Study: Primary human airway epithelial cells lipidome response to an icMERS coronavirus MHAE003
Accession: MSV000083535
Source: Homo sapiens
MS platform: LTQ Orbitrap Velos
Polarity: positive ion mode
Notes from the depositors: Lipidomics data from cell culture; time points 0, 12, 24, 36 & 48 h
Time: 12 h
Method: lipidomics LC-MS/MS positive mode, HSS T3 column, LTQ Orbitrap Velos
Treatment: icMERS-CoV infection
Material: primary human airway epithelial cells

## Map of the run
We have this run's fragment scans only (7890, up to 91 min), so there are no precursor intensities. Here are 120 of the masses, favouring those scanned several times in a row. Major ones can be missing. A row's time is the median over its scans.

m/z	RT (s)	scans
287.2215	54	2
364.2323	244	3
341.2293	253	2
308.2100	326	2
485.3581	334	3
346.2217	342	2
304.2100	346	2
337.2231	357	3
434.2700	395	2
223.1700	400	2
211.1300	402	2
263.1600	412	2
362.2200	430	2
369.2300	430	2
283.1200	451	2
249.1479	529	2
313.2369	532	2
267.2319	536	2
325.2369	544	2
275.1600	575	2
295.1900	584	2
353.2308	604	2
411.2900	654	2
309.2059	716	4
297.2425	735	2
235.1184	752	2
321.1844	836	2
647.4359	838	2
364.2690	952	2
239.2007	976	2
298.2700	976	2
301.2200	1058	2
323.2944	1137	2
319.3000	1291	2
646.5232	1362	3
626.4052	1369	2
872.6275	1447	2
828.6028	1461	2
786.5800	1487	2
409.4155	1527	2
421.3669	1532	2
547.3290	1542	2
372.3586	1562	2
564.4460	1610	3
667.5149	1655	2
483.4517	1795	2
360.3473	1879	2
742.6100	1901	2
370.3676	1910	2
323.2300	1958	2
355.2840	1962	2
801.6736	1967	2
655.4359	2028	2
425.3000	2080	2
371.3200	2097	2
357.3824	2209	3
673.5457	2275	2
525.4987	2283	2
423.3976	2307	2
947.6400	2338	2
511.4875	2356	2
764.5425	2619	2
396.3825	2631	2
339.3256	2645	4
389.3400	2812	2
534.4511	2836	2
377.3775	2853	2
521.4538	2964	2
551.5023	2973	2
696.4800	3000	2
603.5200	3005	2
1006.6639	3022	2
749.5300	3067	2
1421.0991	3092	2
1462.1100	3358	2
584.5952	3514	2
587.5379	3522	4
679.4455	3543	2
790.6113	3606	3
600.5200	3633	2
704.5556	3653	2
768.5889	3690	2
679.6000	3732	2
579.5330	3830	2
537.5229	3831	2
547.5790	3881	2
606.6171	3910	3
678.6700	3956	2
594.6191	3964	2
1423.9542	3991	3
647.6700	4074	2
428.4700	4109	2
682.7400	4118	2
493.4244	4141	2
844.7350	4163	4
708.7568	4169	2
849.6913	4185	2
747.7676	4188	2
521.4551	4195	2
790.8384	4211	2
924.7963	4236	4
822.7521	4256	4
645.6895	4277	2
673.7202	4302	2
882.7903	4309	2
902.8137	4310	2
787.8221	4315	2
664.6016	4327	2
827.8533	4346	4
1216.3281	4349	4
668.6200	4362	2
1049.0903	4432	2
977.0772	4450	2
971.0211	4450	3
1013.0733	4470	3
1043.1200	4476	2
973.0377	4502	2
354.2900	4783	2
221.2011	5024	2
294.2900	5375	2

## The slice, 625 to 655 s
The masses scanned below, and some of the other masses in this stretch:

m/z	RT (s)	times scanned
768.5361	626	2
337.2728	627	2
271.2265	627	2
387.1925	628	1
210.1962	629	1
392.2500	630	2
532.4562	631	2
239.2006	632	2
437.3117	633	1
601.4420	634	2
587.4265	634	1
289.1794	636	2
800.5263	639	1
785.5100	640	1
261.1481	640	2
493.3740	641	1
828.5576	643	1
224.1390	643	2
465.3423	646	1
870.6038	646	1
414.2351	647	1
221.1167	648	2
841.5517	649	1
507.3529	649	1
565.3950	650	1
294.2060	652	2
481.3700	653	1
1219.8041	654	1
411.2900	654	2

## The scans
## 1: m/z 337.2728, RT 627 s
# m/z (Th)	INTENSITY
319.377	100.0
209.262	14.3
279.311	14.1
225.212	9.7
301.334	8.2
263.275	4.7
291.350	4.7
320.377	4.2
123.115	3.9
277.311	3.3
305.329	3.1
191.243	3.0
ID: Best ion formula, uncertain: C21H37O3+. A better scan would help confirm this. Much of the strong signal is not assigned to this ion.

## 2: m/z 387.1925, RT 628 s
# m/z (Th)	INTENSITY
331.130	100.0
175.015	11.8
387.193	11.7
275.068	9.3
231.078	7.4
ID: Losses from the precursor: C4H8 to 331.130. Tentative formulas, best first: C19H32O6P+, score 0.50. If right, neutral C19H31O6P, [M+H]+. If C19H32O6P+: fragment formulas: 331.130 C15H24O6P+, 275.068 C11H16O6P+, 231.078 C10H16O4P+, 175.015 C6H8O4P+. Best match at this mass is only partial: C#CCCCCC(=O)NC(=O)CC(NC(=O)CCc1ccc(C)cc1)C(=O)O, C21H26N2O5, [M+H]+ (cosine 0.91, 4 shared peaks).

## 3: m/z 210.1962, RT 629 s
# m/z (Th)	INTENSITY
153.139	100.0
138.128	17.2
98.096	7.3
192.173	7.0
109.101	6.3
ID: Best ion formula, uncertain: C12H24N3+. (p = 0.68).
Fragment ions:
m/z 98.096 C6H12N+
m/z 109.101 C8H13+
m/z 138.128 C9H16N+ loss of C3H8N2
m/z 153.139 C9H17N2+ loss of C3H7N

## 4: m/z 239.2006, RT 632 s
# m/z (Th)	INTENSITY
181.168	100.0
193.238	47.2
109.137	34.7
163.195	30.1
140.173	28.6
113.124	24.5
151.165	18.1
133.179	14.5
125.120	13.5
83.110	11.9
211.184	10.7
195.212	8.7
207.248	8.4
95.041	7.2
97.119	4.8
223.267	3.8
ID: Best ion formula, uncertain: C15H27O2+. A better scan would help confirm this. Much of the strong signal is not assigned to this ion.

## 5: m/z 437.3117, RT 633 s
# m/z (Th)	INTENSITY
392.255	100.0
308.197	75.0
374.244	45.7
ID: Best ion formula, uncertain: C23H41N4O4+. (p = 0.54).
Fragment ions:
m/z 308.197 C16H26N3O3+
m/z 374.244 C21H32N3O3+
m/z 392.255 C21H34N3O4+ loss of C2H7N

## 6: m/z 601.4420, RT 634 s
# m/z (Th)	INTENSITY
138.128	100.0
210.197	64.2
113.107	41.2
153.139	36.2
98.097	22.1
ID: Low-mass fragments fit 153.139 C9H17N2+, 138.128 C9H16N+, 113.107 C6H13N2+, 98.097 C6H12N+. Formula: undetermined. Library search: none.

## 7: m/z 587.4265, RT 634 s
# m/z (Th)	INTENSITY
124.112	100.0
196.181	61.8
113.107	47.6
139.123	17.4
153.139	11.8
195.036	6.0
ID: Low-mass fragments fit 153.139 C9H17N2+, 139.123 C8H15N2+, 124.112 C8H14N+, 113.107 C6H13N2+. Formula: undetermined. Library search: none.

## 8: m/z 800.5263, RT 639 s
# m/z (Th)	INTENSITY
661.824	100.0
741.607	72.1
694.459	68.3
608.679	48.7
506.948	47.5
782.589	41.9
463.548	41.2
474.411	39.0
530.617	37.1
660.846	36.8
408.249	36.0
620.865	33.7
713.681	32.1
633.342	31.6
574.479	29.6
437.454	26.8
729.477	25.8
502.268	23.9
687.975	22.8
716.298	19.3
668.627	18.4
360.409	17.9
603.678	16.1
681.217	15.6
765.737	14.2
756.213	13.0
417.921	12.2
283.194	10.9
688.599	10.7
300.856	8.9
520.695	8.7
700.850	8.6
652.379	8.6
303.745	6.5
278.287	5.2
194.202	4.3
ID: Best ion formula, uncertain: C42H70N7O8+. This ion alone may not settle the call. Much of the strong signal is not assigned to this ion.

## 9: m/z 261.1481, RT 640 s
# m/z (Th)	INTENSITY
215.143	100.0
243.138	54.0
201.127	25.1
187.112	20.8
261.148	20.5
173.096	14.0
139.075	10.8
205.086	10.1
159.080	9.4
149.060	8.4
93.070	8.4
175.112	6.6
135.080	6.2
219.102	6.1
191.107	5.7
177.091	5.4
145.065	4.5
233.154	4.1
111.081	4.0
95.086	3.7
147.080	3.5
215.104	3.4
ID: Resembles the [M+H-H2O]+ spectrum of parthenolide (C=C1C(=O)OC2C1CCC(C)=CCCC1(C)OC21, m/z 231.1380); the precursor differs by +CH2O. (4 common, 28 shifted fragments) Ion formula C16H21O3+. The formula is firmer than the structure.
Fragment ions:
m/z 93.070 C7H9+
m/z 95.086 C7H11+
m/z 111.081 C7H11O+
m/z 135.080 C9H11O+
m/z 147.080 C10H11O+
m/z 149.060 C9H9O2+
m/z 159.080 C11H11O+
m/z 173.096 C12H13O+ loss of C4H8O2
m/z 175.112 C12H15O+ loss of C4H6O2
m/z 177.091 C11H13O2+ loss of C5H8O
m/z 187.112 C13H15O+ loss of C3H6O2
m/z 191.107 C12H15O2+ loss of C4H6O
m/z 201.127 C14H17O+ loss of C2H4O2
m/z 205.086 C12H13O3+ loss of C4H8
m/z 215.143 C15H19O+ loss of CH2O2
m/z 219.102 C13H15O3+ loss of C3H6
m/z 233.154 C15H21O2+ loss of CO
m/z 243.138 C16H19O2+ loss of H2O
m/z 261.148 precursor

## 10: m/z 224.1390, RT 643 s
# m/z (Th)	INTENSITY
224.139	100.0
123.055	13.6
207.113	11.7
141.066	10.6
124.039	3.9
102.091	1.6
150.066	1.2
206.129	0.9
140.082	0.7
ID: Ion C11H18N3O2+, likely [M+H]+ of C11H17N3O2; structure open. (p = 0.92).
Fragment ions:
m/z 102.091 C5H12NO+
m/z 123.055 C6H7N2O+
m/z 124.039 C6H6NO2+
m/z 140.082 C6H10N3O+ loss of C5H8O
m/z 141.066 C6H9N2O2+ loss of C5H9N
m/z 150.066 C7H8N3O+ loss of C4H10O
m/z 206.129 C11H16N3O+ loss of H2O
m/z 207.113 C11H15N2O2+ loss of NH3
m/z 224.139 precursor

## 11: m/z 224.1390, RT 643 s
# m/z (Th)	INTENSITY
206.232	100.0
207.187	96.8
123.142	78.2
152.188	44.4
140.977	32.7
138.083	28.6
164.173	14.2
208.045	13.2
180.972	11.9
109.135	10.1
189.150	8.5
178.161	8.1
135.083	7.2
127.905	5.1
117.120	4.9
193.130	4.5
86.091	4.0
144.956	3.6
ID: The ion is C11H18N3O2+. A better scan would help confirm this. Much of the strong signal is not assigned to this ion.

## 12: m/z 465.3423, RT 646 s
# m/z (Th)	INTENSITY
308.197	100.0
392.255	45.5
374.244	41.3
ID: Tentative formulas, best first: C25H45N4O4+, score 0.50. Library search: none.

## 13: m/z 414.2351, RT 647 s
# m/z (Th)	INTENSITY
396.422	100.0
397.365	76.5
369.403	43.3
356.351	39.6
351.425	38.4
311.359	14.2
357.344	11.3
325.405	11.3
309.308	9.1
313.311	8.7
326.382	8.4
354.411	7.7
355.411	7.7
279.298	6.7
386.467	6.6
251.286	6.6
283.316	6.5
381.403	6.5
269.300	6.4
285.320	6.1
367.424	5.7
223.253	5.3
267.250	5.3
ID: Best ion formula, uncertain: C21H33N3NaO4+. This ion alone may not settle the call.

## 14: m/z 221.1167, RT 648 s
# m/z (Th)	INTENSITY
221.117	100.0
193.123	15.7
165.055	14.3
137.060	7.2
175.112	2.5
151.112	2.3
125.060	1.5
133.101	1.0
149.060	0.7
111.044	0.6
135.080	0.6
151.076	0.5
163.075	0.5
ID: The ion is C13H17O3+. (p = 1.00).
Fragment ions:
m/z 125.060 C7H9O2+ loss of C6H8O
m/z 133.101 C10H13+ loss of C3H4O3
m/z 137.060 C8H9O2+ loss of C5H8O
m/z 149.060 C9H9O2+ loss of C4H8O
m/z 151.112 C10H15O+ loss of C3H2O2
m/z 165.055 C9H9O3+ loss of C4H8
m/z 175.112 C12H15O+ loss of CH2O2
m/z 193.123 C12H17O2+ loss of CO
m/z 221.117 precursor

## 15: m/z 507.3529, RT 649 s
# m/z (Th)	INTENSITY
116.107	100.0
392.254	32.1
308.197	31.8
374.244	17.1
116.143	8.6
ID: Low-mass fragments fit 116.143 C7H18N+, 116.107 C6H14NO+. Tentative formulas, best first: C27H47N4O5+, score 0.33. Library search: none.

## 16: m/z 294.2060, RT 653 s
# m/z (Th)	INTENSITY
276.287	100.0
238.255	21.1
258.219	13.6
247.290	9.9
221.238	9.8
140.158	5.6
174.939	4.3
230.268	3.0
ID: Best ion formula, uncertain: C17H28NO3+. Much of the strong signal is not assigned to this ion.

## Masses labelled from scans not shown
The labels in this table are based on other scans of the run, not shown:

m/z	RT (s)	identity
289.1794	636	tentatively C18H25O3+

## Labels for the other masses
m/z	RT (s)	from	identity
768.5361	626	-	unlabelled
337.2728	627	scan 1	tentatively C21H37O3+ (the spectrum may be mixed)
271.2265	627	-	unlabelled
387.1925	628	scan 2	unlabelled
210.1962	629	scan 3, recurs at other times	tentatively C12H24N3+ (perhaps background, or a peak's tail)
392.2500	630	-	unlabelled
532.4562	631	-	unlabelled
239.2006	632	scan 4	tentatively C15H27O2+ (the spectrum may be mixed)
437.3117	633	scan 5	tentatively C23H41N4O4+
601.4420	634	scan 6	unlabelled
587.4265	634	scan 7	unlabelled
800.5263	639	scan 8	tentatively C42H70N7O8+ (the spectrum may be mixed)
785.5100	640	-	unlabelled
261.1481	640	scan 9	C16H21O3+
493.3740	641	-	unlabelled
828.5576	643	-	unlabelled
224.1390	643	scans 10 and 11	probably C11H17N3O2 [M+H]+
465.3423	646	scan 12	unlabelled
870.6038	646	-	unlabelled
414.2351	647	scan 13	tentatively C21H33N3NaO4+
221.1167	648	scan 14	C13H17O3+
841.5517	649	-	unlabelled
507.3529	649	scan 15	unlabelled
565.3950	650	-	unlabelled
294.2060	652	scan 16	tentatively C17H28NO3+ (the spectrum may be mixed)
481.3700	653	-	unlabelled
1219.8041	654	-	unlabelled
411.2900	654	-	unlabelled